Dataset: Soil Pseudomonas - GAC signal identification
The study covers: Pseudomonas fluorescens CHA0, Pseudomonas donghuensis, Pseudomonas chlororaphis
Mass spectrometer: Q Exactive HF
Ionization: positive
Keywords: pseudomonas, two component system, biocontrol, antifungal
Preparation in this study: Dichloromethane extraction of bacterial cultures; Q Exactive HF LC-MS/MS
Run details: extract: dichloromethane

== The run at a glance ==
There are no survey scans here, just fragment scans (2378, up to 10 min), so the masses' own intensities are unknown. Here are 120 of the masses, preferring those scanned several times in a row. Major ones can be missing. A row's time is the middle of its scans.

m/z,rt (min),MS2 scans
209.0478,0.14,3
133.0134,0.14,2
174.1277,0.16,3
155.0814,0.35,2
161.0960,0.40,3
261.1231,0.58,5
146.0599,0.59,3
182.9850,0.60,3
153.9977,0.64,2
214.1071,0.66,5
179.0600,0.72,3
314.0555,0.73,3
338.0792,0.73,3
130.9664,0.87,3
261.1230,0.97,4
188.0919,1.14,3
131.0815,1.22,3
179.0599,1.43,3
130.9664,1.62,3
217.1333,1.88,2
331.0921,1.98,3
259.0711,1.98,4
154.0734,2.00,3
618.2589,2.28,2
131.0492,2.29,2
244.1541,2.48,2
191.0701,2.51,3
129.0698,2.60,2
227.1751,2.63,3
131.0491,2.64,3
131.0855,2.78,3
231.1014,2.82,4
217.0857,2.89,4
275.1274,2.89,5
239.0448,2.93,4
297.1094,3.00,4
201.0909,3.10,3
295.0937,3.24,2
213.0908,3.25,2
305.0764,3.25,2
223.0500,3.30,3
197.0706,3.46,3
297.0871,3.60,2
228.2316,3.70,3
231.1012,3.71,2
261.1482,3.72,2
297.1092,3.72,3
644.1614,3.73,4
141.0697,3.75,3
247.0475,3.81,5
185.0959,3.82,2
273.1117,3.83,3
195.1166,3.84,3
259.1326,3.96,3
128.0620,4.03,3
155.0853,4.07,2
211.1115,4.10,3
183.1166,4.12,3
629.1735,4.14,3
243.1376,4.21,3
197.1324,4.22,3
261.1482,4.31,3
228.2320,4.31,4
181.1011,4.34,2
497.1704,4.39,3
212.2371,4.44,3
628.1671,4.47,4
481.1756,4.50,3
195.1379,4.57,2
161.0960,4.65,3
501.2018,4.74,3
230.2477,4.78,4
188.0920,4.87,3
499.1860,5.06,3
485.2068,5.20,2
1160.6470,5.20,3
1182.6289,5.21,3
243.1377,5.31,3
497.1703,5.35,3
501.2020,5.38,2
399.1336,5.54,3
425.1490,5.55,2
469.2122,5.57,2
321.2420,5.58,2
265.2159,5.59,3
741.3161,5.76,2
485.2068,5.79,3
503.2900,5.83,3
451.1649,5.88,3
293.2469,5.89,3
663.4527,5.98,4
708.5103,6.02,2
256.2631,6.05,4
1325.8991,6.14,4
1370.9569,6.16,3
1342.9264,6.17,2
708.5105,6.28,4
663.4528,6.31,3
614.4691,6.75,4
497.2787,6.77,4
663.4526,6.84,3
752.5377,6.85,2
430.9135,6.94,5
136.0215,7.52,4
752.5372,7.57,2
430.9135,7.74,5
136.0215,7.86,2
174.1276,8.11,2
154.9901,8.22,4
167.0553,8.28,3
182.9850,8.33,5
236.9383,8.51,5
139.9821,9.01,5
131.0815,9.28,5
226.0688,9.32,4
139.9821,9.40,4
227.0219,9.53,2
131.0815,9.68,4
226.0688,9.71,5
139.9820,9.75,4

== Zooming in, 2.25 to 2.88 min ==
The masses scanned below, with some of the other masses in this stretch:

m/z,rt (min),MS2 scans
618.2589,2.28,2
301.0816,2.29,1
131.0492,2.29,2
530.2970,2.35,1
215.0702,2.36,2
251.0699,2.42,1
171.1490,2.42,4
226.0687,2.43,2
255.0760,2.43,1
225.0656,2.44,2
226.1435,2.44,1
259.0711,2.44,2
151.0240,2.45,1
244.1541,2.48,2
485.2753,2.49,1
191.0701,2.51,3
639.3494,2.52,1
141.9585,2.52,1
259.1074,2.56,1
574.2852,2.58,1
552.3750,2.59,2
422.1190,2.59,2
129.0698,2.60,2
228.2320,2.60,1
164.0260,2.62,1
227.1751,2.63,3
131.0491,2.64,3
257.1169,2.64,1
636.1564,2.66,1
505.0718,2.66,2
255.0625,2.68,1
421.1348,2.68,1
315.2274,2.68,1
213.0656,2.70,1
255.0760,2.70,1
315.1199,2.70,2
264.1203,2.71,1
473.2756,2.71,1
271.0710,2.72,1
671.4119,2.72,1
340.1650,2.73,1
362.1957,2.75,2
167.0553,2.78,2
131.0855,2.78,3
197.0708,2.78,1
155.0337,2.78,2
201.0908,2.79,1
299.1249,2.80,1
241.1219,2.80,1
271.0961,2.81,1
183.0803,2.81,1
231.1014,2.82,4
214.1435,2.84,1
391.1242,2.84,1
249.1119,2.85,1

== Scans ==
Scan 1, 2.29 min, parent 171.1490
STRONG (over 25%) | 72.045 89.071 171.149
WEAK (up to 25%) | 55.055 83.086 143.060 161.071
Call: Likely formula C9H18N2O ([M+H]+, ion C9H19N2O+).
Structure candidates for C9H18N2O [M+H]+, most likely first:
  3-Cyclohexyl-1,1-dimethylurea, CN(C)C(=O)NC1CCCCC1, p=28%
  not listed, p=72%
Assigned peaks:
  m/z 55.055 C4H7+
  m/z 72.045 C3H6NO+ (C6H13N lost)
  m/z 83.086 C6H11+ (C3H8N2O lost)
  m/z 89.071 C3H9N2O+ (C6H10 lost)
  m/z 171.149 precursor

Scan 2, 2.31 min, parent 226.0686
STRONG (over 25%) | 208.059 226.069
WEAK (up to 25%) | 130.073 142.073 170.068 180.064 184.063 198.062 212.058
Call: Best ion formula, uncertain: C13H9N2O2+. The selected precursor is its M+1 isotope peak.

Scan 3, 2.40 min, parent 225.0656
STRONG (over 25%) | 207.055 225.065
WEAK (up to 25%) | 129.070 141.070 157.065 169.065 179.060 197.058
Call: [M+H]+ of C13H8N2O2; a weak lead is phenazine-1-carboxylic acid, O=C(O)c1cccc2nc3ccccc3nc12 or something close to it.
Structure candidates for C13H8N2O2 [M+H]+, most likely first:
  phenazine-1-carboxylic acid, O=C(O)c1cccc2nc3ccccc3nc12, p=48%
  not listed, p=52%
Assigned peaks:
  m/z 129.070 C10H9+ (C3N2O2 lost)
  m/z 141.070 C11H9+ (C2N2O2 lost)
  m/z 157.065 C11H9O+ (C2N2O lost)
  m/z 169.065 C12H9O+ (CN2O lost)
  m/z 179.060 C12H7N2+ (CH2O2 lost)
  m/z 207.055 C13H7N2O+ (H2O lost)
  m/z 225.065 precursor

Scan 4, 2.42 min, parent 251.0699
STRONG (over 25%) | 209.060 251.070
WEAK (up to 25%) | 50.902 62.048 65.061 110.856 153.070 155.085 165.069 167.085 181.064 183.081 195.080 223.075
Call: Composition C16H11O3+; not identified further.
Assigned peaks:
  m/z 153.070 C12H9+ (C4H2O3 lost)
  m/z 165.069 C13H9+ (C3H2O3 lost)
  m/z 167.085 C13H11+ (C3O3 lost)
  m/z 195.080 C14H11O+ (C2O2 lost)
  m/z 209.060 C14H9O2+ (C2H2O lost)
  m/z 223.075 C15H11O2+ (CO lost)
  m/z 251.070 precursor

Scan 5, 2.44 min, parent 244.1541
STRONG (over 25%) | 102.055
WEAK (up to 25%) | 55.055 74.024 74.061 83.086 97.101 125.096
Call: Composition C12H22NO4+; not identified further. Likely class: Carboxylic acids and derivatives.
Assigned peaks:
  m/z 55.055 C4H7+
  m/z 74.024 C2H4NO2+
  m/z 74.061 C3H8NO+
  m/z 83.086 C6H11+
  m/z 97.101 C7H13+
  m/z 102.055 C4H8NO2+
  m/z 125.096 C8H13O+

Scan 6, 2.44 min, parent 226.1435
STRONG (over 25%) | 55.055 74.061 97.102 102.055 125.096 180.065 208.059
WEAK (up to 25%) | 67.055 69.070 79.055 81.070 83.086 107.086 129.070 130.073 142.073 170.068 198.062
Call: A weak lead: FA 8:1 amide of homoserine lactone, C12H19NO3, [M+H]+.
Assigned peaks:
  m/z 55.055 C4H7+
  m/z 67.055 C5H7+
  m/z 69.070 C5H9+
  m/z 74.061 C3H8NO+
  m/z 79.055 C6H7+
  m/z 81.070 C6H9+
  m/z 83.086 C6H11+
  m/z 97.102 C7H13+
  m/z 102.055 C4H8NO2+
  m/z 107.086 C8H11+
  m/z 125.096 C8H13O+
  m/z 129.070 C10H9+

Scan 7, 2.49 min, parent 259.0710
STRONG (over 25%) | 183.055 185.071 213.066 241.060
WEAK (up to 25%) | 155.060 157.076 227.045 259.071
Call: Likely formula C13H10N2O4 ([M+H]+, ion C13H11N2O4+).
Structure candidates for C13H10N2O4 [M+H]+, most likely first:
  2-(3-methoxycarbonyl-2-pyridinyl)pyridine-3-carboxylic acid, COC(=O)c1cccnc1-c1ncccc1C(=O)O (in silico), p=9%
  O=C(O)c1cc2c([nH]c3ccccc32)c(C(O)O)n1 (in silico), p=4%
  not listed, p=87%
Assigned peaks:
  m/z 155.060 C10H7N2+
  m/z 157.076 C10H9N2+
  m/z 183.055 C11H7N2O+ (C2H4O3 lost)
  m/z 185.071 C11H9N2O+ (C2H2O3 lost)
  m/z 213.066 C12H9N2O2+ (CH2O2 lost)
  m/z 227.045 C12H7N2O3+ (CH4O lost)
  m/z 241.060 C13H9N2O3+ (H2O lost)
  m/z 259.071 precursor

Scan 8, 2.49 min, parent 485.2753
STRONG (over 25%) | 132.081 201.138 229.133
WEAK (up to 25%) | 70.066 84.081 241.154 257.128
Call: Composition C26H37N4O5+; not identified further. Likely class: Carboxylic acids and derivatives.
Assigned peaks:
  m/z 70.066 C4H8N+
  m/z 84.081 C5H10N+
  m/z 132.081 C9H10N+
  m/z 201.138 C13H17N2+
  m/z 229.133 C14H17N2O+
  m/z 241.154 C12H21N2O3+
  m/z 257.128 C15H17N2O2+

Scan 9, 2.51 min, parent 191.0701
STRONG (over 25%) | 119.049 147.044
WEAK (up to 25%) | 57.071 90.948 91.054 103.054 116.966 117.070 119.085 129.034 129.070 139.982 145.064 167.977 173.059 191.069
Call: Composition C11H11O3+; not identified further.
Assigned peaks:
  m/z 91.054 C7H7+
  m/z 103.054 C8H7+ (C3H4O3 lost)
  m/z 117.070 C9H9+ (C2H2O3 lost)
  m/z 119.049 C8H7O+ (C3H4O2 lost)
  m/z 119.085 C9H11+ (C2O3 lost)
  m/z 129.034 C9H5O+ (C2H6O2 lost)
  m/z 129.070 C10H9+ (CH2O3 lost)
  m/z 145.064 C10H9O+ (CH2O2 lost)
  m/z 147.044 C9H7O2+ (C2H4O lost)
  m/z 173.059 C11H9O2+ (H2O lost)
  m/z 191.069 precursor

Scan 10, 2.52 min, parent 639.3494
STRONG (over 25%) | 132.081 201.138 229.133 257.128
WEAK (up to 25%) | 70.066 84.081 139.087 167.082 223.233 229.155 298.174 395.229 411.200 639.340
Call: Likely formula C33H46N6O7 ([M+H]+, ion C33H47N6O7+).
Assigned peaks:
  m/z 70.066 C4H8N+
  m/z 84.081 C5H10N+
  m/z 132.081 C9H10N+
  m/z 139.087 C7H11N2O+
  m/z 167.082 C8H11N2O2+
  m/z 201.138 C13H17N2+
  m/z 229.133 C14H17N2O+
  m/z 229.155 C11H21N2O3+
  m/z 257.128 C15H17N2O2+
  m/z 395.229 C19H31N4O5+
  m/z 411.200 C17H27N6O6+

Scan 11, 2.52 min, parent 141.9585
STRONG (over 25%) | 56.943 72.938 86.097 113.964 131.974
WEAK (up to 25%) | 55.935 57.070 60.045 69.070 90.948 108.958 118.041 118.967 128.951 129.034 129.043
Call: Likely inorganic or metal-containing ion.

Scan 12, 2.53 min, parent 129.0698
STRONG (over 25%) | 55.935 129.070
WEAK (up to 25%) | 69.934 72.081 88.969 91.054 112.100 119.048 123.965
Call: Composition C10H9+; not identified further. Possibly formed in the source.

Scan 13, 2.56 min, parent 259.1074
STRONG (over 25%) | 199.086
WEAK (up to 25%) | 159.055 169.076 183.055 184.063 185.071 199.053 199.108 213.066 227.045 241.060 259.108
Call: Composition C14H15N2O3+; not identified further.
Assigned peaks:
  m/z 159.055 C9H7N2O+
  m/z 169.076 C11H9N2+ (C3H6O3 lost)
  m/z 183.055 C11H7N2O+ (C3H8O2 lost)
  m/z 184.063 C11H8N2O+•
  m/z 185.071 C11H9N2O+ (C3H6O2 lost)
  m/z 199.086 C12H11N2O+ (C2H4O2 lost)
  m/z 213.066 C12H9N2O2+ (C2H6O lost)
  m/z 259.108 precursor

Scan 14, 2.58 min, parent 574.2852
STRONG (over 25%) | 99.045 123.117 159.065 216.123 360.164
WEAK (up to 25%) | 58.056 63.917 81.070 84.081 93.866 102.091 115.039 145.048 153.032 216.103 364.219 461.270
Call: Best ion formula, uncertain: C27H44NO12+.
Assigned peaks:
  m/z 81.070 C6H9+
  m/z 84.081 C5H10N+
  m/z 99.045 C5H7O2+
  m/z 102.091 C5H12NO+
  m/z 115.039 C5H7O3+
  m/z 123.117 C9H15+
  m/z 159.065 C7H11O4+
  m/z 216.103 C13H14NO2+
  m/z 216.123 C10H18NO4+

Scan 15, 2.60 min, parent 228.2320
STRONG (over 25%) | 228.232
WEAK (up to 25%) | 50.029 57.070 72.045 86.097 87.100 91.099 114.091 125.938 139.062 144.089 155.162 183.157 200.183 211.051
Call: Composition C14H30NO+; not identified further. A better scan would help confirm this.

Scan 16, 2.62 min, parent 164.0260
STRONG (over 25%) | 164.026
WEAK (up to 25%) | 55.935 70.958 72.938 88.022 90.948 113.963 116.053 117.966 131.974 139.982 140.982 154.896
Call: Likely inorganic or metal-containing ion.

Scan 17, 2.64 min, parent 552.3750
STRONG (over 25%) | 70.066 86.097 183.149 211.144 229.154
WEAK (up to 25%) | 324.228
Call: Likely formula C28H49N5O6 ([M+H]+, ion C28H50N5O6+). Likely class: Carboxylic acids and derivatives.
Structure candidates for C28H49N5O6 [M+H]+, most likely first:
  CC(C)CC(N)C(=O)N1CCCC1C(=O)NC(CC(C)C)C(=O)N1CCCC1C(=O)NC(CC(C)C)C(=O)O, p=22%
  CCC(C)C(N)C(=O)N1CCCC1C(=O)NC(C(=O)N1CCCC1C(=O)NC(C(=O)O)C(C)CC)C(C)CC (in silico), p=14%
  not listed, p=64%
Assigned peaks:
  m/z 70.066 C4H8N+
  m/z 86.097 C5H12N+
  m/z 183.149 C10H19N2O+
  m/z 211.144 C11H19N2O2+
  m/z 229.154 C11H21N2O3+
  m/z 324.228 C17H30N3O3+

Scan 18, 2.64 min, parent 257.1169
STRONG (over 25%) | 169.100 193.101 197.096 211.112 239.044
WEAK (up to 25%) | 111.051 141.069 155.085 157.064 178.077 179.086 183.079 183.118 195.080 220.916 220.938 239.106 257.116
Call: Composition C16H17O3+; not identified further. Another ion of the same compound would help confirm this.
Assigned peaks:
  m/z 141.069 C11H9+
  m/z 155.085 C12H11+
  m/z 157.064 C11H9O+
  m/z 169.100 C13H13+ (C3H4O3 lost)
  m/z 179.086 C14H11+ (C2H6O3 lost)
  m/z 183.118 C14H15+ (C2H2O3 lost)
  m/z 193.101 C15H13+ (CH2O2 + H2O lost)
  m/z 195.080 C14H11O+ (C2H6O2 lost)
  m/z 197.096 C14H13O+ (C2H4O2 lost)
  m/z 211.112 C15H15O+ (CH2O2 lost)
  m/z 257.116 precursor

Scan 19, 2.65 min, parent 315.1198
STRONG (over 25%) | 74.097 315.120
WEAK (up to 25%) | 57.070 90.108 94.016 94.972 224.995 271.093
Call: Fragments with one fitting formula: 74.097 C4H12N+, 57.070 C4H9+.

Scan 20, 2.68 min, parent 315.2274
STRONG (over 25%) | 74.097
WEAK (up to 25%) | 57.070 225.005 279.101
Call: Likely formula C16H30N2O4 ([M+H]+, ion C16H31N2O4+).
Assigned peaks:
  m/z 57.070 C4H9+
  m/z 74.097 C4H12N+

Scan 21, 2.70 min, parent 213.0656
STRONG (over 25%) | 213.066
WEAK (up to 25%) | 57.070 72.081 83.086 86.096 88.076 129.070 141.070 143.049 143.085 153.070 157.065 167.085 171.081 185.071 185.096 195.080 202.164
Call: Best ion formula, uncertain: C12H9N2O2+. The call may need more than this one scan.

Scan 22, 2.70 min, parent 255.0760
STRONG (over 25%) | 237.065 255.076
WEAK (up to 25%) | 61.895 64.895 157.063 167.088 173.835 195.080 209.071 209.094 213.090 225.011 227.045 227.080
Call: Likely formula C14H10N2O3 ([M+H]+, ion C14H11N2O3+). The call may need more than this one scan.
Structure candidates for C14H10N2O3 [M+H]+, most likely first:
  9H-Pyrido(3,4-b)indole-3-carboxylic acid, 1-acetyl-, CC(=O)c1nc(C(=O)O)cc2c1[nH]c1ccccc12, p=11%
  O=C(O)c1cc2c([nH]c3ccccc32)c(C=CO)n1 (in silico), p=4%
  not listed, p=85%
Assigned peaks:
  m/z 209.071 C13H9N2O+ (CH2O2 lost)
  m/z 227.045 C12H7N2O3+ (C2H4 lost)
  m/z 237.065 C14H9N2O2+ (H2O lost)
  m/z 255.076 precursor

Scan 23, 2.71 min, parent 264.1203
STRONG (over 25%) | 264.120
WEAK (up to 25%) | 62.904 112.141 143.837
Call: Composition C12H19NNaO4+; not identified further. Another ion of the same compound would help confirm this.

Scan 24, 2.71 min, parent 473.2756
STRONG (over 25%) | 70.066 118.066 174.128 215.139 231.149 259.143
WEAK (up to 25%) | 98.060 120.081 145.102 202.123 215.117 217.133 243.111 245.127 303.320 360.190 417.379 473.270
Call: Best ion formula, uncertain: C25H37N4O5+.
Assigned peaks:
  m/z 70.066 C4H8N+
  m/z 98.060 C5H8NO+
  m/z 118.066 C8H8N+
  m/z 120.081 C8H10N+
  m/z 145.102 C11H13+
  m/z 174.128 C12H16N+
  m/z 202.123 C13H16NO+
  m/z 215.139 C10H19N2O3+
  m/z 217.133 C13H17N2O+
  m/z 231.149 C14H19N2O+

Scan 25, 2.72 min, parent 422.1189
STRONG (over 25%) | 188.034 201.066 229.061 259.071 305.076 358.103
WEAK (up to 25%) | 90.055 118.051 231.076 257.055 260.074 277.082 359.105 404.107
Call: Likely formula C18H19N3O9 ([M+H]+, ion C18H20N3O9+).
Assigned peaks:
  m/z 90.055 C3H8NO2+
  m/z 118.051 C4H8NO3+
  m/z 188.034 C10H6NO3+
  m/z 201.066 C11H9N2O2+
  m/z 229.061 C12H9N2O3+
  m/z 231.076 C12H11N2O3+
  m/z 257.055 C13H9N2O4+
  m/z 259.071 C13H11N2O4+
  m/z 277.082 C13H13N2O5+
  m/z 305.076 C14H13N2O6+
  m/z 358.103 C17H16N3O6+ (CH2O2 + H2O lost)

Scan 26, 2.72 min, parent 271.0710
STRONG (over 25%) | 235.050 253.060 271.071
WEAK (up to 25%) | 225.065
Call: Likely formula C14H10N2O4 ([M+H]+, ion C14H11N2O4+). Likely class: Diazanaphthalenes.
Structure candidates for C14H10N2O4 [M+H]+, most likely first:
  5,10-dihydrophenazine-1,6-dicarboxylic acid, O=C(O)c1cccc2c1Nc1cccc(C(=O)O)c1N2, p=21%
  O=C(O)c1cccc2nc3c(CO)ccc(O)c3nc12, p=5%
  not listed, p=74%
Assigned peaks:
  m/z 225.065 C13H9N2O2+ (CH2O2 lost)
  m/z 253.060 C14H9N2O3+ (H2O lost)
  m/z 271.071 precursor

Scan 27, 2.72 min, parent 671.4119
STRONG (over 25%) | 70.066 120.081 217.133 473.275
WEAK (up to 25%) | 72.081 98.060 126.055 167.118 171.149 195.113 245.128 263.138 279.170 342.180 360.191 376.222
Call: [M+H]+ of C35H54N6O7; a weak lead is CC(C)CC(NC(=O)C(Cc1ccccc1)NC(=O)C1CCCN1C(=O)C1CCCN1C(=O)C(NC(=O)C(N)C(C)C)C(C)C)C(=O)O or something close to it. Likely class: Polypeptides.
Assigned peaks:
  m/z 70.066 C4H8N+
  m/z 72.081 C4H10N+
  m/z 98.060 C5H8NO+
  m/z 120.081 C8H10N+
  m/z 126.055 C6H8NO2+
  m/z 167.118 C9H15N2O+
  m/z 171.149 C9H19N2O+
  m/z 195.113 C10H15N2O2+
  m/z 217.133 C13H17N2O+
  m/z 245.128 C14H17N2O2+
  m/z 279.170 C15H23N2O3+
  m/z 360.191 C19H26N3O4+
  m/z 376.222 C18H28N6O3+•

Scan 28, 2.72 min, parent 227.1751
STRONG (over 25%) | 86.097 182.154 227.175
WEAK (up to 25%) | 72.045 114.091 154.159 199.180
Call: Composition C12H23N2O2+; not identified further. Likely class: Carboxylic acids and derivatives.
Assigned peaks:
  m/z 72.045 C3H6NO+
  m/z 86.097 C5H12N+
  m/z 114.091 C6H12NO+
  m/z 154.159 C10H20N+ (C2H3NO2 lost)
  m/z 182.154 C11H20NO+ (CH3NO lost)
  m/z 199.180 C11H23N2O+ (CO lost)
  m/z 227.175 precursor

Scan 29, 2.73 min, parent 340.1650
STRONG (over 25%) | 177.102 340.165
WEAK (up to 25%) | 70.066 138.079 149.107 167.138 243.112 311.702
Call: Composition C19H22N3O3+; not identified further. Likely class: Carboxylic acids and derivatives.
Assigned peaks:
  m/z 70.066 C4H8N+
  m/z 138.079 C7H10N2O+•
  m/z 149.107 C9H13N2+
  m/z 177.102 C10H13N2O+
  m/z 243.112 C14H15N2O2+ (C5H7NO lost)
  m/z 340.165 precursor

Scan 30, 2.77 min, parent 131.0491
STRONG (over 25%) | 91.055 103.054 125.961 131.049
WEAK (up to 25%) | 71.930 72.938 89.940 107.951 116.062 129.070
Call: Composition C9H7O+; not identified further. Likely class: Cinnamic acids and derivatives.
Assigned peaks:
  m/z 103.054 C8H7+ (CO lost)
  m/z 131.049 precursor

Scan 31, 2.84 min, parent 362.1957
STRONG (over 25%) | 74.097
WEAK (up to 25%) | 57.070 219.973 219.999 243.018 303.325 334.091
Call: Best ion formula, uncertain: C20H28NO5+.
Assigned peaks:
  m/z 57.070 C4H9+
  m/z 74.097 C4H12N+

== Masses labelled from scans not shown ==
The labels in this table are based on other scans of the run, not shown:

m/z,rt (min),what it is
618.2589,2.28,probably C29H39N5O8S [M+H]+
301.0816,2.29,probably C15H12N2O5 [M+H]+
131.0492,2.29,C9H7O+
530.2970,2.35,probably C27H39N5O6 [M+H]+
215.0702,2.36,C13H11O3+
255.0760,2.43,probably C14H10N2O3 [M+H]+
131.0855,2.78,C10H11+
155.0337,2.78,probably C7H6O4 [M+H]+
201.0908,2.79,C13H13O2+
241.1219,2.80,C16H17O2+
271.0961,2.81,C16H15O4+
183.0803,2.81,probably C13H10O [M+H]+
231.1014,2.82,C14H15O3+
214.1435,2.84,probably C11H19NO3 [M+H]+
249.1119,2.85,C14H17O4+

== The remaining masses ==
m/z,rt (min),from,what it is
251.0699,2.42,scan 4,C16H11O3+
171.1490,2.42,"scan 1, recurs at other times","probably C9H18N2O [M+H]+ (perhaps background, or a peak's tail)"
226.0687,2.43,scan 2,perhaps an isotope peak of C13H9N2O2+
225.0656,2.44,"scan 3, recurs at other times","tentatively phenazine-1-carboxylic acid or an isomer, C13H8N2O2 [M+H]+ (perhaps background, or a peak's tail)"
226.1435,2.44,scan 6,"tentatively FA 8:1 amide of homoserine lactone, C12H19NO3 [M+H]+"
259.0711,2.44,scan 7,probably C13H10N2O4 [M+H]+
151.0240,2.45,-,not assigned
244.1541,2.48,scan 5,C12H22NO4+
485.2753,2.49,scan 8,C26H37N4O5+
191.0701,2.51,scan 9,C11H11O3+
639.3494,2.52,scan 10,probably C33H46N6O7 [M+H]+
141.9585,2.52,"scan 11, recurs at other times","probably an inorganic or metal-containing ion (perhaps background, or a peak's tail)"
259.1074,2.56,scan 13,C14H15N2O3+
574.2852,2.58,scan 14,tentatively C27H44NO12+
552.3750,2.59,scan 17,probably C28H49N5O6 [M+H]+
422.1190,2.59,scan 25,probably C18H19N3O9 [M+H]+
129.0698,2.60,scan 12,probably C10H9+
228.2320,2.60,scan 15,probably C14H30NO+
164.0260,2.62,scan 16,probably an inorganic or metal-containing ion
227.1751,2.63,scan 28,C12H23N2O2+
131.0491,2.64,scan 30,C9H7O+
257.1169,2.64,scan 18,probably C16H17O3+
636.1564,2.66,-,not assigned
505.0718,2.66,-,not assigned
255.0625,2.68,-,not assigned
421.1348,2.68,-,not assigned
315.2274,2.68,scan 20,probably C16H30N2O4 [M+H]+
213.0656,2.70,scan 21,tentatively C12H9N2O2+
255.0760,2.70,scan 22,probably C14H10N2O3 [M+H]+
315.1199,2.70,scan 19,not assigned
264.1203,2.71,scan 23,probably C12H19NNaO4+
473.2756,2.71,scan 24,tentatively C25H37N4O5+
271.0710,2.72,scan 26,probably C14H10N2O4 [M+H]+
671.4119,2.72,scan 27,"tentatively CC(C)CC(NC(=O)C(Cc1ccccc1)NC(=O)C1CCCN1C(=O)C1CCCN1C(=O)C(NC(=O)C(N)C(C)C)C(C)C)C(=O)O or an isomer, C35H54N6O7 [M+H]+"
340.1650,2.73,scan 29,C19H22N3O3+
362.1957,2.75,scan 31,tentatively C20H28NO5+
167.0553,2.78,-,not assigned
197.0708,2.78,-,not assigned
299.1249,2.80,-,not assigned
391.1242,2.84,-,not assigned